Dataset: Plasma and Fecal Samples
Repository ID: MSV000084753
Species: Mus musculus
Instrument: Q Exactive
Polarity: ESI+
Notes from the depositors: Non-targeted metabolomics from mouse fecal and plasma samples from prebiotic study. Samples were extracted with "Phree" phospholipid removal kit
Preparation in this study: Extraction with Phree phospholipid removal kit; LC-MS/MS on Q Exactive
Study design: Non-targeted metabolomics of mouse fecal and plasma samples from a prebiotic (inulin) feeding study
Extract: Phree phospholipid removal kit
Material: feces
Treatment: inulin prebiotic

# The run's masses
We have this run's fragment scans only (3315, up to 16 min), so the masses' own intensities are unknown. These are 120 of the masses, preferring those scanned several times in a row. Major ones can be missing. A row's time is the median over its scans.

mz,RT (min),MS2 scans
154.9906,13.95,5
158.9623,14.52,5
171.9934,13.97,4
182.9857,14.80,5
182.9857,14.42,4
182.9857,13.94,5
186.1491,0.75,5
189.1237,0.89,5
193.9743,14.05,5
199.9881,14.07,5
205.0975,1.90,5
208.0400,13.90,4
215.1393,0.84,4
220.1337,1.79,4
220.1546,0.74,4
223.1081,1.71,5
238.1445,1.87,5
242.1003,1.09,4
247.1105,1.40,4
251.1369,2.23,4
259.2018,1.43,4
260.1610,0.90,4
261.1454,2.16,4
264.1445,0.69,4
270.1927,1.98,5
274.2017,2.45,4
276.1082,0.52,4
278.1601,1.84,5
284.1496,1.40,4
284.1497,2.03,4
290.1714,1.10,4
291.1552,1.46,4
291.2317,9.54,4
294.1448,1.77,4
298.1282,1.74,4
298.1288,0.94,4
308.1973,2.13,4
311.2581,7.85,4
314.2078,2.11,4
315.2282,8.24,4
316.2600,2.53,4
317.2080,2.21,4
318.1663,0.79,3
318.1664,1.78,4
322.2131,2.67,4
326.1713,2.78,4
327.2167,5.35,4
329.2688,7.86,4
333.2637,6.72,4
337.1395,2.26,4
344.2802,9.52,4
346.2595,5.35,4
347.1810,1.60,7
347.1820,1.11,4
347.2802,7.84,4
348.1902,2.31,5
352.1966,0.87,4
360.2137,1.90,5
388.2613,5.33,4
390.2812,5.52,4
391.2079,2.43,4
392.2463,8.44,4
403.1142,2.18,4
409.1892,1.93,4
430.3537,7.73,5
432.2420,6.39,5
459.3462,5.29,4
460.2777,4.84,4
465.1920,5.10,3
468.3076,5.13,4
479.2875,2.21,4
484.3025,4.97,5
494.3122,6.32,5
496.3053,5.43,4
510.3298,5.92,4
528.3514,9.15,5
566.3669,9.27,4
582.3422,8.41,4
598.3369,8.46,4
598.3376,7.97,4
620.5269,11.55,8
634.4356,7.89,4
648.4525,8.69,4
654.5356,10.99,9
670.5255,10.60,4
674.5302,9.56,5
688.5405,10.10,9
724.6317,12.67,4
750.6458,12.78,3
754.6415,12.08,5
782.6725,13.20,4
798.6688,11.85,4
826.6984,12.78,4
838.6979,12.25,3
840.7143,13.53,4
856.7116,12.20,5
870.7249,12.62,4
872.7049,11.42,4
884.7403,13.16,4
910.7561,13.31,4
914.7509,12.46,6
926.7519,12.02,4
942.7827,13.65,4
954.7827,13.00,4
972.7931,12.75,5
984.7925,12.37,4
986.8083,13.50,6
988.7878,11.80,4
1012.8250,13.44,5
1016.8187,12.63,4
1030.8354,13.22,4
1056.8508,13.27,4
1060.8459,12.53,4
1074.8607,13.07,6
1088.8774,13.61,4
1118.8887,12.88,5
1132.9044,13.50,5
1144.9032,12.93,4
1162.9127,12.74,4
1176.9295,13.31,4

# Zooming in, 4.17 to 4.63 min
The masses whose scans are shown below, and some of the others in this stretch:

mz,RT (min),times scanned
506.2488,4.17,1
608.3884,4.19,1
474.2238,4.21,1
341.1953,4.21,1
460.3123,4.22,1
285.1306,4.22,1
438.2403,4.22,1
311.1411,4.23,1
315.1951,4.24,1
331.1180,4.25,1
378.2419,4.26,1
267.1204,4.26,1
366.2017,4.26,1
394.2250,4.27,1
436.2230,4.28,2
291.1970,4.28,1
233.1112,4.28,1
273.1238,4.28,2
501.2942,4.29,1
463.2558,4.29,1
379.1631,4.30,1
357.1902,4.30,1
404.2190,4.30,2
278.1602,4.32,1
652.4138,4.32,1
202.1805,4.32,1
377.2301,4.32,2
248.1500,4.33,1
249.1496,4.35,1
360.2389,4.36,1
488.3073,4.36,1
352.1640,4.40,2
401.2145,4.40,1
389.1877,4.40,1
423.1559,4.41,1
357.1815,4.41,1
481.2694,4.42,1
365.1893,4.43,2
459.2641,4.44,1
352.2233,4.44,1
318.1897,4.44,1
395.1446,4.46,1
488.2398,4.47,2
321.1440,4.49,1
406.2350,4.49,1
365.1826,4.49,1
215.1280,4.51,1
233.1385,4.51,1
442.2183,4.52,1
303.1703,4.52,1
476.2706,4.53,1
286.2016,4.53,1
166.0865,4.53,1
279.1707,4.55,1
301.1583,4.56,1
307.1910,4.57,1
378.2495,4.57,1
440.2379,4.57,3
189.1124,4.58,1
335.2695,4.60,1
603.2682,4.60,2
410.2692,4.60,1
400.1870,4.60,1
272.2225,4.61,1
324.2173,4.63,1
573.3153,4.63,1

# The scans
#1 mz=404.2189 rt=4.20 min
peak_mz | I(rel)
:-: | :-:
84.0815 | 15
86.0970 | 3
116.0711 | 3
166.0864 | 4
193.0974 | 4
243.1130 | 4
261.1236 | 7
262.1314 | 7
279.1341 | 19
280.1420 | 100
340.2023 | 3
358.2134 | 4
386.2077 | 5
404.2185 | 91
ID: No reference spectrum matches. Candidate ion formulas, none certain: C21H30N3O5+, score 0.79. Top candidate: [M+H]+ of C21H29N3O5. Under C21H30N3O5+: assigned product ions: 386.2077 C21H28N3O4+, 358.2134 C20H28N3O3+, 279.1341 C14H19N2O4+, 261.1236 C14H17N2O3+, 84.0815 C5H10N+.

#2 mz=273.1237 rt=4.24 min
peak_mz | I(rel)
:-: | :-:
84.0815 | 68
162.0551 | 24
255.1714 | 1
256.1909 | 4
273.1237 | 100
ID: Best ion formula, uncertain: C15H17N2O3+. Confidence 0.64.
Peaks: 273.1237 precursor | 162.0551 C9H8NO2+ | 84.0815 C5H10N+
Candidates for C15H16N2O3 [M+H]+, with the chance of each: N-(2-oxochromen-6-yl)piperidine-2-carboxamide, O=C(Nc1ccc2oc(=O)ccc2c1)C1CCCCN1 0.07 | 1-oxo-2-[(3S)-2-oxoazepan-3-yl]-3H-isoindole-4-carbaldehyde, O=Cc1cccc2c1CN(C1CCCCNC1=O)C2=O 0.04 | 4-methyl-2-[(3S)-2-oxoazepan-3-yl]isoindole-1,3-dione, Cc1cccc2c1C(=O)N(C1CCCCNC1=O)C2=O 0.03 | other 0.86

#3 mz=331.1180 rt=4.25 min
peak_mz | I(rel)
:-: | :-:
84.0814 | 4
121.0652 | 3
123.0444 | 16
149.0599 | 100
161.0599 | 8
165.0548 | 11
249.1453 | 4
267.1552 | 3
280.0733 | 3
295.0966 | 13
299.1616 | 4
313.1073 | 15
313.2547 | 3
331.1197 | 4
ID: Likely formula C18H18O6 ([M+H]+, ion C18H19O6+). Confidence 0.97. Class: Furanoid lignans.
Peaks: 331.1197 precursor | 313.1073 C18H17O5+ | 295.0966 C18H15O4+ | 165.0548 C9H9O3+ | 161.0599 C10H9O2+ | 149.0599 C9H9O2+ | 123.0444 C7H7O2+
Candidates for C18H18O6 [M+H]+, with the chance of each: 3,4-bis[(3,4-dihydroxyphenyl)methyl]oxolan-2-one, O=C1OCC(Cc2ccc(O)c(O)c2)C1Cc1ccc(O)c(O)c1 0.13 | O=C1OCC(Cc2cc(O)cc(O)c2)C1Cc1cc(O)cc(O)c1 (in silico) 0.06 | other 0.81

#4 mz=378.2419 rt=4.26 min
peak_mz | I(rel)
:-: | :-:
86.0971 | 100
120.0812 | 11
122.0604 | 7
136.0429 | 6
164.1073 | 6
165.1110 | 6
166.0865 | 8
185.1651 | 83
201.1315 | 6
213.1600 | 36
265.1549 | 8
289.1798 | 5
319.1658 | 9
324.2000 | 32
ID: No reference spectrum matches. Candidate ion formulas, none certain: C17H36N3O4S+, score 0.68. Top candidate: [M+H]+ of C17H35N3O4S. Under C17H36N3O4S+: assigned ions: 213.1600 C11H21N2O2+, 201.1315 C11H21OS+, 185.1651 C10H21N2O+, 166.0865 C9H12NO2+, 164.1073 C10H14NO+, 136.0429 C4H10NO2S+, 122.0604 C7H8NO+, 120.0812 C8H10N+, 86.0971 C5H12N+.

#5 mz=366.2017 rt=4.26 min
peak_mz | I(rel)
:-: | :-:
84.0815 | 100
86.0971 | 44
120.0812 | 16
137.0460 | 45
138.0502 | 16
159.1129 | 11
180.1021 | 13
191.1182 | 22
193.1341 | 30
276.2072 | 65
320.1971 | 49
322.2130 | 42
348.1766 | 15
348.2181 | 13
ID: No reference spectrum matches. Candidate ion formulas, none certain: C18H28N3O5+, score 0.18. Precursor loses CO2 to 322.2130, CH2O2 to 320.1971. By mass alone: 137.0460 C5H5N4O+, 120.0812 C8H10N+, 86.0971 C5H12N+, 84.0815 C5H10N+. Often a marker: 120.0812 (phenylalanine immonium), 86.0971 (leucine or isoleucine immonium), 84.0815 (lysine or pipecolate immonium); isomers are possible.

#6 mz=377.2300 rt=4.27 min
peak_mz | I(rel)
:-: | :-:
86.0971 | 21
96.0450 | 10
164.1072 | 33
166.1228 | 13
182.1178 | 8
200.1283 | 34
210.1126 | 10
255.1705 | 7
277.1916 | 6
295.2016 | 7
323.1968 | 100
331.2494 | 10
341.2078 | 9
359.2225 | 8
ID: Likely formula C17H32N2O7 ([M+H]+, ion C17H33N2O7+). Confidence 0.87.
Peaks: 341.2078 C17H29N2O5+ | 323.1968 C17H27N2O4+ | 295.2016 C16H27N2O3+ | 277.1916 C16H25N2O2+ | 255.1705 C13H23N2O3+ | 200.1283 C10H18NO3+ | 182.1178 C10H16NO2+ | 166.1228 C10H16NO+ | 164.1072 C10H14NO+ | 96.0450 C5H6NO+ | 86.0971 C5H12N+

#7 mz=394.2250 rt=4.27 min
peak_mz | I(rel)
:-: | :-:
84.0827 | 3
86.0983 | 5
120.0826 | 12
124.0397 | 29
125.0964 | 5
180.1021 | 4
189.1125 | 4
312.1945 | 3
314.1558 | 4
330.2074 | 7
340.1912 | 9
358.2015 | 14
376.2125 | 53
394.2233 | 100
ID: Best ion formula, uncertain: C21H32NO6+. Confidence 0.79.
Peaks: 394.2233 precursor | 376.2125 C21H30NO5+ | 358.2015 C21H28NO4+ | 340.1912 C21H26NO3+ | 330.2074 C20H28NO3+ | 189.1125 C9H17O4+ | 180.1021 C10H14NO2+ | 125.0964 C8H13O+ | 124.0397 C6H6NO2+

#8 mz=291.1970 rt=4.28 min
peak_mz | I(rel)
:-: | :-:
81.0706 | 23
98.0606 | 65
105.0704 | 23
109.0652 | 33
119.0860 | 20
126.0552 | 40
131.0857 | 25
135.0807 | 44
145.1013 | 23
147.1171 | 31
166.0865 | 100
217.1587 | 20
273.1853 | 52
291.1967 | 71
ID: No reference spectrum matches. Formula: undetermined. By mass alone: 147.1171 C11H15+, 145.1013 C11H13+, 135.0807 C9H11O+, 131.0857 C10H11+, 119.0860 C9H11+, 109.0652 C7H9O+, 105.0704 C8H9+, 98.0606 C5H8NO+, 81.0706 C6H9+.

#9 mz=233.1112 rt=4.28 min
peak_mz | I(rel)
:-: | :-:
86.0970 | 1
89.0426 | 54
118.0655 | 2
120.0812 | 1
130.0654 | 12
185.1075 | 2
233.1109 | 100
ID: Best ion formula, uncertain: C13H17N2S+. Confidence 0.74.
Peaks: 233.1109 precursor | 185.1075 C12H13N2+ | 130.0654 C9H8N+ | 118.0655 C8H8N+ | 89.0426 C4H9S+
Candidates for C13H18N2OS [M+H-H2O]+, with the chance of each: 3-(4-aminophenyl)-N-(3-methylsulfanylpropyl)prop-2-enamide, CSCCCNC(=O)C=Cc1ccc(N)cc1 0.15 | CSCCCNC(=O)C1Cc2ccccc2N1 0.08 | other 0.77

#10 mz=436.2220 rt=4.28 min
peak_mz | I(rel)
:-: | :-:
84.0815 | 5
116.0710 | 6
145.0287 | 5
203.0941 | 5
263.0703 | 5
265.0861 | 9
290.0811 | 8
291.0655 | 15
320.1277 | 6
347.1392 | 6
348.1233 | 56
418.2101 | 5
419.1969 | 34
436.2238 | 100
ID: Likely formula C25H29N3O4 ([M+H]+, ion C25H30N3O4+). Confidence 0.94.
Peaks: 436.2238 precursor | 419.1969 C25H27N2O4+ | 348.1233 C21H18NO4+ | 347.1392 C21H19N2O3+ | 320.1277 C20H18NO3+ | 291.0655 C18H11O4+ | 290.0811 C18H12NO3+ | 265.0861 C17H13O3+ | 263.0703 C17H11O3+ | 145.0287 C9H5O2+ | 116.0710 C5H10NO2+ | 84.0815 C5H10N+
Candidates for C25H29N3O4 [M+H]+, with the chance of each: Cadabicine, O=C1C=Cc2ccc(O)c(c2)Oc2ccc(cc2)C=CC(=O)NCCCNCCCCN1 0.28 | O=C1C=Cc2ccc(cc2)Oc2cc(ccc2O)C=CC(=O)NCCCNCCCCN1 (in silico) 0.08 | other 0.64

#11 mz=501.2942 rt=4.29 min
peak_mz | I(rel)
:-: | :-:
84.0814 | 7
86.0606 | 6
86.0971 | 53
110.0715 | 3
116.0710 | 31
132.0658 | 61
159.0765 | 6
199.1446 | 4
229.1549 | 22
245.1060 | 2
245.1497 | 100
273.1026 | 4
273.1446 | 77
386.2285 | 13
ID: Best ion formula, uncertain: C23H41N4O8+. Confidence 0.73.
Peaks: 386.2285 C18H32N3O6+ | 273.1446 C12H21N2O5+ | 245.1497 C11H21N2O4+ | 229.1549 C11H21N2O3+ | 159.0765 C6H11N2O3+ | 132.0658 C5H10NO3+ | 116.0710 C5H10NO2+ | 86.0971 C5H12N+ | 86.0606 C4H8NO+ | 84.0814 C5H10N+

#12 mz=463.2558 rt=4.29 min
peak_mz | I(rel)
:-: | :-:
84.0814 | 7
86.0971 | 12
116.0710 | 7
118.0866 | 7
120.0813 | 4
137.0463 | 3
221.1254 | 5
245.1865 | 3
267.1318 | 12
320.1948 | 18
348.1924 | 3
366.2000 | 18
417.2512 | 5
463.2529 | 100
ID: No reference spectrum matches. Formula: undetermined. Precursor loses CH2O2 to 417.2512. By mass alone: 137.0463 C5H5N4O+, 120.0813 C8H10N+, 118.0866 C5H12NO2+, 116.0710 C5H10NO2+, 86.0971 C5H12N+, 84.0814 C5H10N+. Often a marker: 120.0813 (phenylalanine immonium), 86.0971 (leucine or isoleucine immonium), 84.0814 (lysine or pipecolate immonium); isomers are possible.

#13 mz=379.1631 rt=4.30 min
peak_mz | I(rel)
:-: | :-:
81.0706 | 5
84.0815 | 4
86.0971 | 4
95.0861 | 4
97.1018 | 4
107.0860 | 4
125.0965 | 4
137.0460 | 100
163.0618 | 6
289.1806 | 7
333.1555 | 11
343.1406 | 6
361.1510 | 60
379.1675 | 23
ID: Likely formula C17H22N4O6 ([M+H]+, ion C17H23N4O6+). Confidence 0.95.
Peaks: 361.1510 C17H21N4O5+ | 343.1406 C17H19N4O4+ | 333.1555 C16H21N4O4+ | 163.0618 C7H7N4O+ | 137.0460 C5H5N4O+ | 97.1018 C7H13+ | 81.0706 C6H9+

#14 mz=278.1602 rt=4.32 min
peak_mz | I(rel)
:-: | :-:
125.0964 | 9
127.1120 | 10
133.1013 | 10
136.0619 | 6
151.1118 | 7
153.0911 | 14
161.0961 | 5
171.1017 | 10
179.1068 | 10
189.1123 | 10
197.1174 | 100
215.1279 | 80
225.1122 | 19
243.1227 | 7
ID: Likely formula C12H20O6 ([M+NH4]+, ion C12H24NO6+). Confidence 0.95.
Peaks: 243.1227 C12H19O5+ | 225.1122 C12H17O4+ | 215.1279 C11H19O4+ | 197.1174 C11H17O3+ | 189.1123 C9H17O4+ | 179.1068 C11H15O2+ | 171.1017 C9H15O3+ | 161.0961 C11H13O+ | 153.0911 C9H13O2+ | 151.1118 C10H15O+ | 133.1013 C10H13+ | 127.1120 C8H15O+ | 125.0964 C8H13O+
Candidates for C12H20O6 [M+NH4]+, with the chance of each: O=C(O)CCCCCCCC(=O)CC(O)C(=O)O (in silico) 0.14 | 8-[(2S,4S)-2,4-dihydroxy-3-oxooxolan-2-yl]octanoic acid, O=C(O)CCCCCCCC1(O)OCC(O)C1=O 0.09 | other 0.77

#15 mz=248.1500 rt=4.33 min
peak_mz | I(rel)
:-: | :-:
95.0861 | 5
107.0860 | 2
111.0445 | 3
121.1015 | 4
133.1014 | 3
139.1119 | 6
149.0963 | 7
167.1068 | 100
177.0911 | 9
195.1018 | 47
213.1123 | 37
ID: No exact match. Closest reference: 4-Oxododecanedioic acid, O=C(O)CCCCCCCC(=O)CCC(=O)O ([M+NH4]+ 262.1649), shifted by -14.0157 (-CH2). Ion C11H22NO5+, neutral C11H18O5. The scaffold is a hypothesis.
Peaks: 213.1123 C11H17O4+ | 195.1018 C11H15O3+ | 177.0911 C11H13O2+ | 167.1068 C10H15O2+ | 149.0963 C10H13O+ | 139.1119 C9H15O+ | 133.1014 C10H13+ | 121.1015 C9H13+ | 111.0445 C6H7O2+ | 107.0860 C8H11+ | 95.0861 C7H11+

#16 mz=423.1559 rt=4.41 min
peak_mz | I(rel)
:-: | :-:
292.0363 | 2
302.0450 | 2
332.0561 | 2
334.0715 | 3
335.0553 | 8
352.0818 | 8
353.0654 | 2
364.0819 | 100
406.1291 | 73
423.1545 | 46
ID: Level 4: C23H23N2O6+.
Peaks: 423.1545 precursor | 406.1291 C23H20NO6+ | 364.0819 C20H14NO6+ | 352.0818 C19H14NO6+ | 335.0553 C19H11O6+

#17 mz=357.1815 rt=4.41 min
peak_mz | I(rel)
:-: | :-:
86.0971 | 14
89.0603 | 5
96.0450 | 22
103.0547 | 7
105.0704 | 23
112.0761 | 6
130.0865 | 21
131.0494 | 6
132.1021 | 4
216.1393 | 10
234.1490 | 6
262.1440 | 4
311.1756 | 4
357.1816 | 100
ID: Level 4: C20H24N2O4 | [M+H]+.
Peaks: 357.1816 precursor | 311.1756 C19H23N2O2+ | 262.1440 C15H20NO3+ | 234.1490 C14H20NO2+ | 216.1393 C14H18NO+ | 132.1021 C6H14NO2+ | 131.0494 C9H7O+ | 130.0865 C6H12NO2+ | 112.0761 C6H10NO+ | 105.0704 C8H9+ | 103.0547 C8H7+ | 96.0450 C5H6NO+ | 86.0971 C5H12N+

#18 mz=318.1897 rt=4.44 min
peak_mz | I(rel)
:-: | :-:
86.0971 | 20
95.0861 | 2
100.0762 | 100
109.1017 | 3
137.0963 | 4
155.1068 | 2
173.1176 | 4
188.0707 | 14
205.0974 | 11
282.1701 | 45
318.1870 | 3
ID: C15H28NO6+ fits the precursor's mass; [M+H]+ of C15H27NO6. Structure not assigned.
Peaks: 282.1701 C15H24NO4+ | 173.1176 C9H17O3+ | 100.0762 C5H10NO+ | 86.0971 C5H12N+

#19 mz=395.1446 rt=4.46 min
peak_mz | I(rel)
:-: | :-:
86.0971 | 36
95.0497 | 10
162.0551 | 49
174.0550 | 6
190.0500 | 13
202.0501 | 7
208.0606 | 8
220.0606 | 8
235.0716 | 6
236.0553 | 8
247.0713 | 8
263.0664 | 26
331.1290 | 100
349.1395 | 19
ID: Best formula C18H22N2O8 as [M+H]+; not identified further.
Peaks: 349.1395 C17H21N2O6+ | 331.1290 C17H19N2O5+ | 263.0664 C12H11N2O5+ | 247.0713 C12H11N2O4+ | 236.0553 C11H10NO5+ | 235.0716 C11H11N2O4+ | 220.0606 C11H10NO4+ | 208.0606 C10H10NO4+ | 202.0501 C11H8NO3+ | 190.0500 C10H8NO3+ | 174.0550 C10H8NO2+ | 162.0551 C9H8NO2+ | 95.0497 C6H7O+ | 86.0971 C5H12N+

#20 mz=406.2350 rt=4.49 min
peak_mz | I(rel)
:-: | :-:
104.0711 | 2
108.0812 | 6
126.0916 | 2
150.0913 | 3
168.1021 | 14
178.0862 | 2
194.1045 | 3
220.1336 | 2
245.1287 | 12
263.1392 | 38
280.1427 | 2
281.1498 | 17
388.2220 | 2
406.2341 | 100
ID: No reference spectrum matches. Candidate ion formulas, none certain: C21H32N3O5+, score 0.35. By mass alone: 126.0916 C7H12NO+, 108.0812 C7H10N+.

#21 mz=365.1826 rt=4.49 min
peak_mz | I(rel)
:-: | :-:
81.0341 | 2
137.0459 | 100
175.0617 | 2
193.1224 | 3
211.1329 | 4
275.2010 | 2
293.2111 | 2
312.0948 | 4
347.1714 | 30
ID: Likely formula C17H24N4O5 ([M+H]+, ion C17H25N4O5+). Confidence 0.94. Class: Purine nucleosides.
Peaks: 347.1714 C17H23N4O4+ | 137.0459 C5H5N4O+

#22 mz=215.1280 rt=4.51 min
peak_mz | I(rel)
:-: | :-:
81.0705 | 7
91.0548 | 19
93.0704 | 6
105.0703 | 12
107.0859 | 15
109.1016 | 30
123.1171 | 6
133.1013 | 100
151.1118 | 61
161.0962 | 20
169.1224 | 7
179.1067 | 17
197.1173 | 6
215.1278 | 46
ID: Tentative: 2-Undecenedioic acid (C11H18O4, [M+H]+), C(CC=CC(=O)O)CCCCCC(=O)O, or a close isomer. (Fatty Acyls).
Peaks: 215.1278 precursor | 151.1118 C10H15O+ | 133.1013 C10H13+ | 123.1171 C9H15+ | 109.1016 C8H13+ | 107.0859 C8H11+ | 105.0703 C8H9+ | 93.0704 C7H9+ | 91.0548 C7H7+ | 81.0705 C6H9+

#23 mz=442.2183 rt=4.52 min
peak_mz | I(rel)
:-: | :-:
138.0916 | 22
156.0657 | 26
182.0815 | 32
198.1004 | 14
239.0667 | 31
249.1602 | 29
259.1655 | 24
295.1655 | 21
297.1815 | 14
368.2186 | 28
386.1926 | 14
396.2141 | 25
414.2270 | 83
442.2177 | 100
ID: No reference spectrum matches. Formula: undetermined. Precursor loses CH2O2 to 396.2141, C2H2O3 to 368.2186. By mass alone: 156.0657 C7H10NO3+, 138.0916 C8H12NO+.

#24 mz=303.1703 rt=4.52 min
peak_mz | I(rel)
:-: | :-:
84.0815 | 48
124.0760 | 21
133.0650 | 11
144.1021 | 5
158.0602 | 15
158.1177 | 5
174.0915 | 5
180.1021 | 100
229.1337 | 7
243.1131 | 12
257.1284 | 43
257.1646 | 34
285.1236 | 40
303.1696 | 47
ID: Likely formula C17H22N2O3 ([M+H]+, ion C17H23N2O3+). This scan alone may not settle the call. Confidence 0.85.
Peaks: 303.1696 precursor | 257.1646 C16H21N2O+ | 257.1284 C15H17N2O2+ | 243.1131 C14H15N2O2+ | 229.1337 C14H17N2O+ | 180.1021 C10H14NO2+ | 174.0915 C11H12NO+ | 158.1177 C8H16NO2+ | 158.0602 C10H8NO+ | 144.1021 C7H14NO2+ | 133.0650 C9H9O+ | 124.0760 C7H10NO+ | 84.0815 C5H10N+

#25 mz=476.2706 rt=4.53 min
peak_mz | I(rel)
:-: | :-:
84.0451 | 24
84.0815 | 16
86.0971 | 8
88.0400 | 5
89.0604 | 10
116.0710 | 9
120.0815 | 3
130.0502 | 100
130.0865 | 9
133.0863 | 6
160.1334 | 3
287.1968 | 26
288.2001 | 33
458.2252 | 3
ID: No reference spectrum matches. Formula: undetermined. By mass alone: 133.0863 C6H13O3+, 130.0865 C6H12NO2+, 130.0502 C5H8NO3+, 116.0710 C5H10NO2+, 89.0604 C4H9O2+, 88.0400 C3H6NO2+, 86.0971 C5H12N+, 84.0815 C5H10N+, 84.0451 C4H6NO+. Often a marker: 84.0815 (lysine or pipecolate immonium), 84.0451 (glutamate or glutamine fragment); isomers are possible.

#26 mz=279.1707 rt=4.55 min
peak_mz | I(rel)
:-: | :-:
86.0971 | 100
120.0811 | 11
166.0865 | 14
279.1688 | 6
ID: [M+H]+ of C15H22N2O3; probably H-Leu-Phe-OH, CC(C)CC(N)C(=O)NC(Cc1ccccc1)C(=O)O or a near isomer. Confidence 0.74. Class: Carboxylic acids and derivatives.
Peaks: 279.1688 precursor | 166.0865 C9H12NO2+ | 120.0811 C8H10N+ | 86.0971 C5H12N+
Candidates for C15H22N2O3 [M+H]+, with the chance of each: H-Leu-Phe-OH, CC(C)CC(N)C(=O)NC(Cc1ccccc1)C(=O)O 0.26 | H-Ile-Phe, CCC(C)C(N)C(=O)NC(Cc1ccccc1)C(=O)O 0.06 | other 0.68

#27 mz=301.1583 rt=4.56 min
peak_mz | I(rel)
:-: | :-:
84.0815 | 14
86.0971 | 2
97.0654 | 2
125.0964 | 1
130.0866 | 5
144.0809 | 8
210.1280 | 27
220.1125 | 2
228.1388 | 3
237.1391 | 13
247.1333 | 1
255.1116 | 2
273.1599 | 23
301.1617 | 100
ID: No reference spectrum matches. Formula: undetermined. By mass alone: 130.0866 C6H12NO2+, 97.0654 C6H9O+, 86.0971 C5H12N+, 84.0815 C5H10N+. Often a marker: 84.0815 (lysine or pipecolate immonium); isomers are possible.

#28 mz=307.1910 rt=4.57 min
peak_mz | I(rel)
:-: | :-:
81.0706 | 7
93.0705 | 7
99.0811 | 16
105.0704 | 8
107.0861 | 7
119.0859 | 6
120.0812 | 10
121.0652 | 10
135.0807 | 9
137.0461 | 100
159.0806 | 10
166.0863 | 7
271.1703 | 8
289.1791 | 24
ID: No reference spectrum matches. Formula: undetermined. By mass alone: 135.0807 C9H11O+, 121.0652 C8H9O+, 120.0812 C8H10N+, 119.0859 C9H11+, 107.0861 C8H11+, 105.0704 C8H9+, 99.0811 C6H11O+, 93.0705 C7H9+, 81.0706 C6H9+.

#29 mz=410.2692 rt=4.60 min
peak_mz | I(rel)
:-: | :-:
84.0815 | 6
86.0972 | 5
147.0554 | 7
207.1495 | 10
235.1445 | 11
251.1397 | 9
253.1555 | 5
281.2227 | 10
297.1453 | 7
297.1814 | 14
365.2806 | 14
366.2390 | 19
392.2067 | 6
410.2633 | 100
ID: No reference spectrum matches. Formula: undetermined. By mass alone: 86.0972 C5H12N+, 84.0815 C5H10N+. Often a marker: 86.0972 (leucine or isoleucine immonium), 84.0815 (lysine or pipecolate immonium); isomers are possible.

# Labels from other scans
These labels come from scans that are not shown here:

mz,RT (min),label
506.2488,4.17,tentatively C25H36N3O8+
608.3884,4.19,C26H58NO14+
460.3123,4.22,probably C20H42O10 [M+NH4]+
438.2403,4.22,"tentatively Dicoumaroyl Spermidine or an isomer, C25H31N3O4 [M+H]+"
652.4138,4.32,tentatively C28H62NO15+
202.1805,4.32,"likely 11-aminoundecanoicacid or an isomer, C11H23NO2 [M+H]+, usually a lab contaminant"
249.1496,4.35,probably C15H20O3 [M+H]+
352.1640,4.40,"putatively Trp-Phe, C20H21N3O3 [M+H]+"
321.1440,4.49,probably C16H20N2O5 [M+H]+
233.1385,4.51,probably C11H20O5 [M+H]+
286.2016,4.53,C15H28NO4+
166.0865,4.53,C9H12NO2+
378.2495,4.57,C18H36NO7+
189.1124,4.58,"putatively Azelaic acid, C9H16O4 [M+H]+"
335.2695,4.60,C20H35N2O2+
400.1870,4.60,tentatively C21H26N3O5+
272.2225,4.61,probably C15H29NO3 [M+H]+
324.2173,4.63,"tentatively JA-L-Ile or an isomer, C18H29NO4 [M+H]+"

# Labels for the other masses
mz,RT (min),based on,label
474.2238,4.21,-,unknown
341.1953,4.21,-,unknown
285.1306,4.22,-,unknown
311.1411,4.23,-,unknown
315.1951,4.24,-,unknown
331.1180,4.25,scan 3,probably C18H18O6 [M+H]+
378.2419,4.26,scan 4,unknown
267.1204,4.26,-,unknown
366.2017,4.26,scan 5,unknown
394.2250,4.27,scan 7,tentatively C21H32NO6+
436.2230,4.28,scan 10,probably C25H29N3O4 [M+H]+
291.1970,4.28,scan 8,unknown
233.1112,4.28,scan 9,tentatively C13H17N2S+
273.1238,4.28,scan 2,tentatively C15H17N2O3+
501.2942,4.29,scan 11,tentatively C23H41N4O8+
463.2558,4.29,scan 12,unknown
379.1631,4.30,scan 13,probably C17H22N4O6 [M+H]+
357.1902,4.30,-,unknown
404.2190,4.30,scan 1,unknown
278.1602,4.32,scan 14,probably C12H20O6 [M+NH4]+
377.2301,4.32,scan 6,probably C17H32N2O7 [M+H]+
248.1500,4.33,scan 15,probably C11H18O5 [M+NH4]+
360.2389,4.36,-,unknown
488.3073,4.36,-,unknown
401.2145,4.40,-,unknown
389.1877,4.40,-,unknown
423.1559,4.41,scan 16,C23H23N2O6+
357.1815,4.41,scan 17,probably C20H24N2O4 [M+H]+
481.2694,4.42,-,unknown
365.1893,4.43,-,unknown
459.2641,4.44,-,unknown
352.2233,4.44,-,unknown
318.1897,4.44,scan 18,probably C15H27NO6 [M+H]+
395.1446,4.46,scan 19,probably C18H22N2O8 [M+H]+
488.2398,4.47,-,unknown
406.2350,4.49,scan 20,unknown
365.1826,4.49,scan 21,probably C17H24N4O5 [M+H]+
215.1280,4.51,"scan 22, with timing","tentatively 2-Undecenedioic acid or an isomer, C11H18O4 [M+H]+, though it may just be [M+H-H2O]+ of the molecule that gives 233.1385 (C11H20O5)"
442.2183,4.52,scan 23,unknown
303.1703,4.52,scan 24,probably C17H22N2O3 [M+H]+
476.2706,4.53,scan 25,unknown
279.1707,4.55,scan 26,"likely H-Leu-Phe-OH or an isomer, C15H22N2O3 [M+H]+"
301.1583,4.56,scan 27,unknown
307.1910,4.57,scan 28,unknown
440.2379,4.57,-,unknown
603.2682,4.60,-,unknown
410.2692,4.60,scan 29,unknown
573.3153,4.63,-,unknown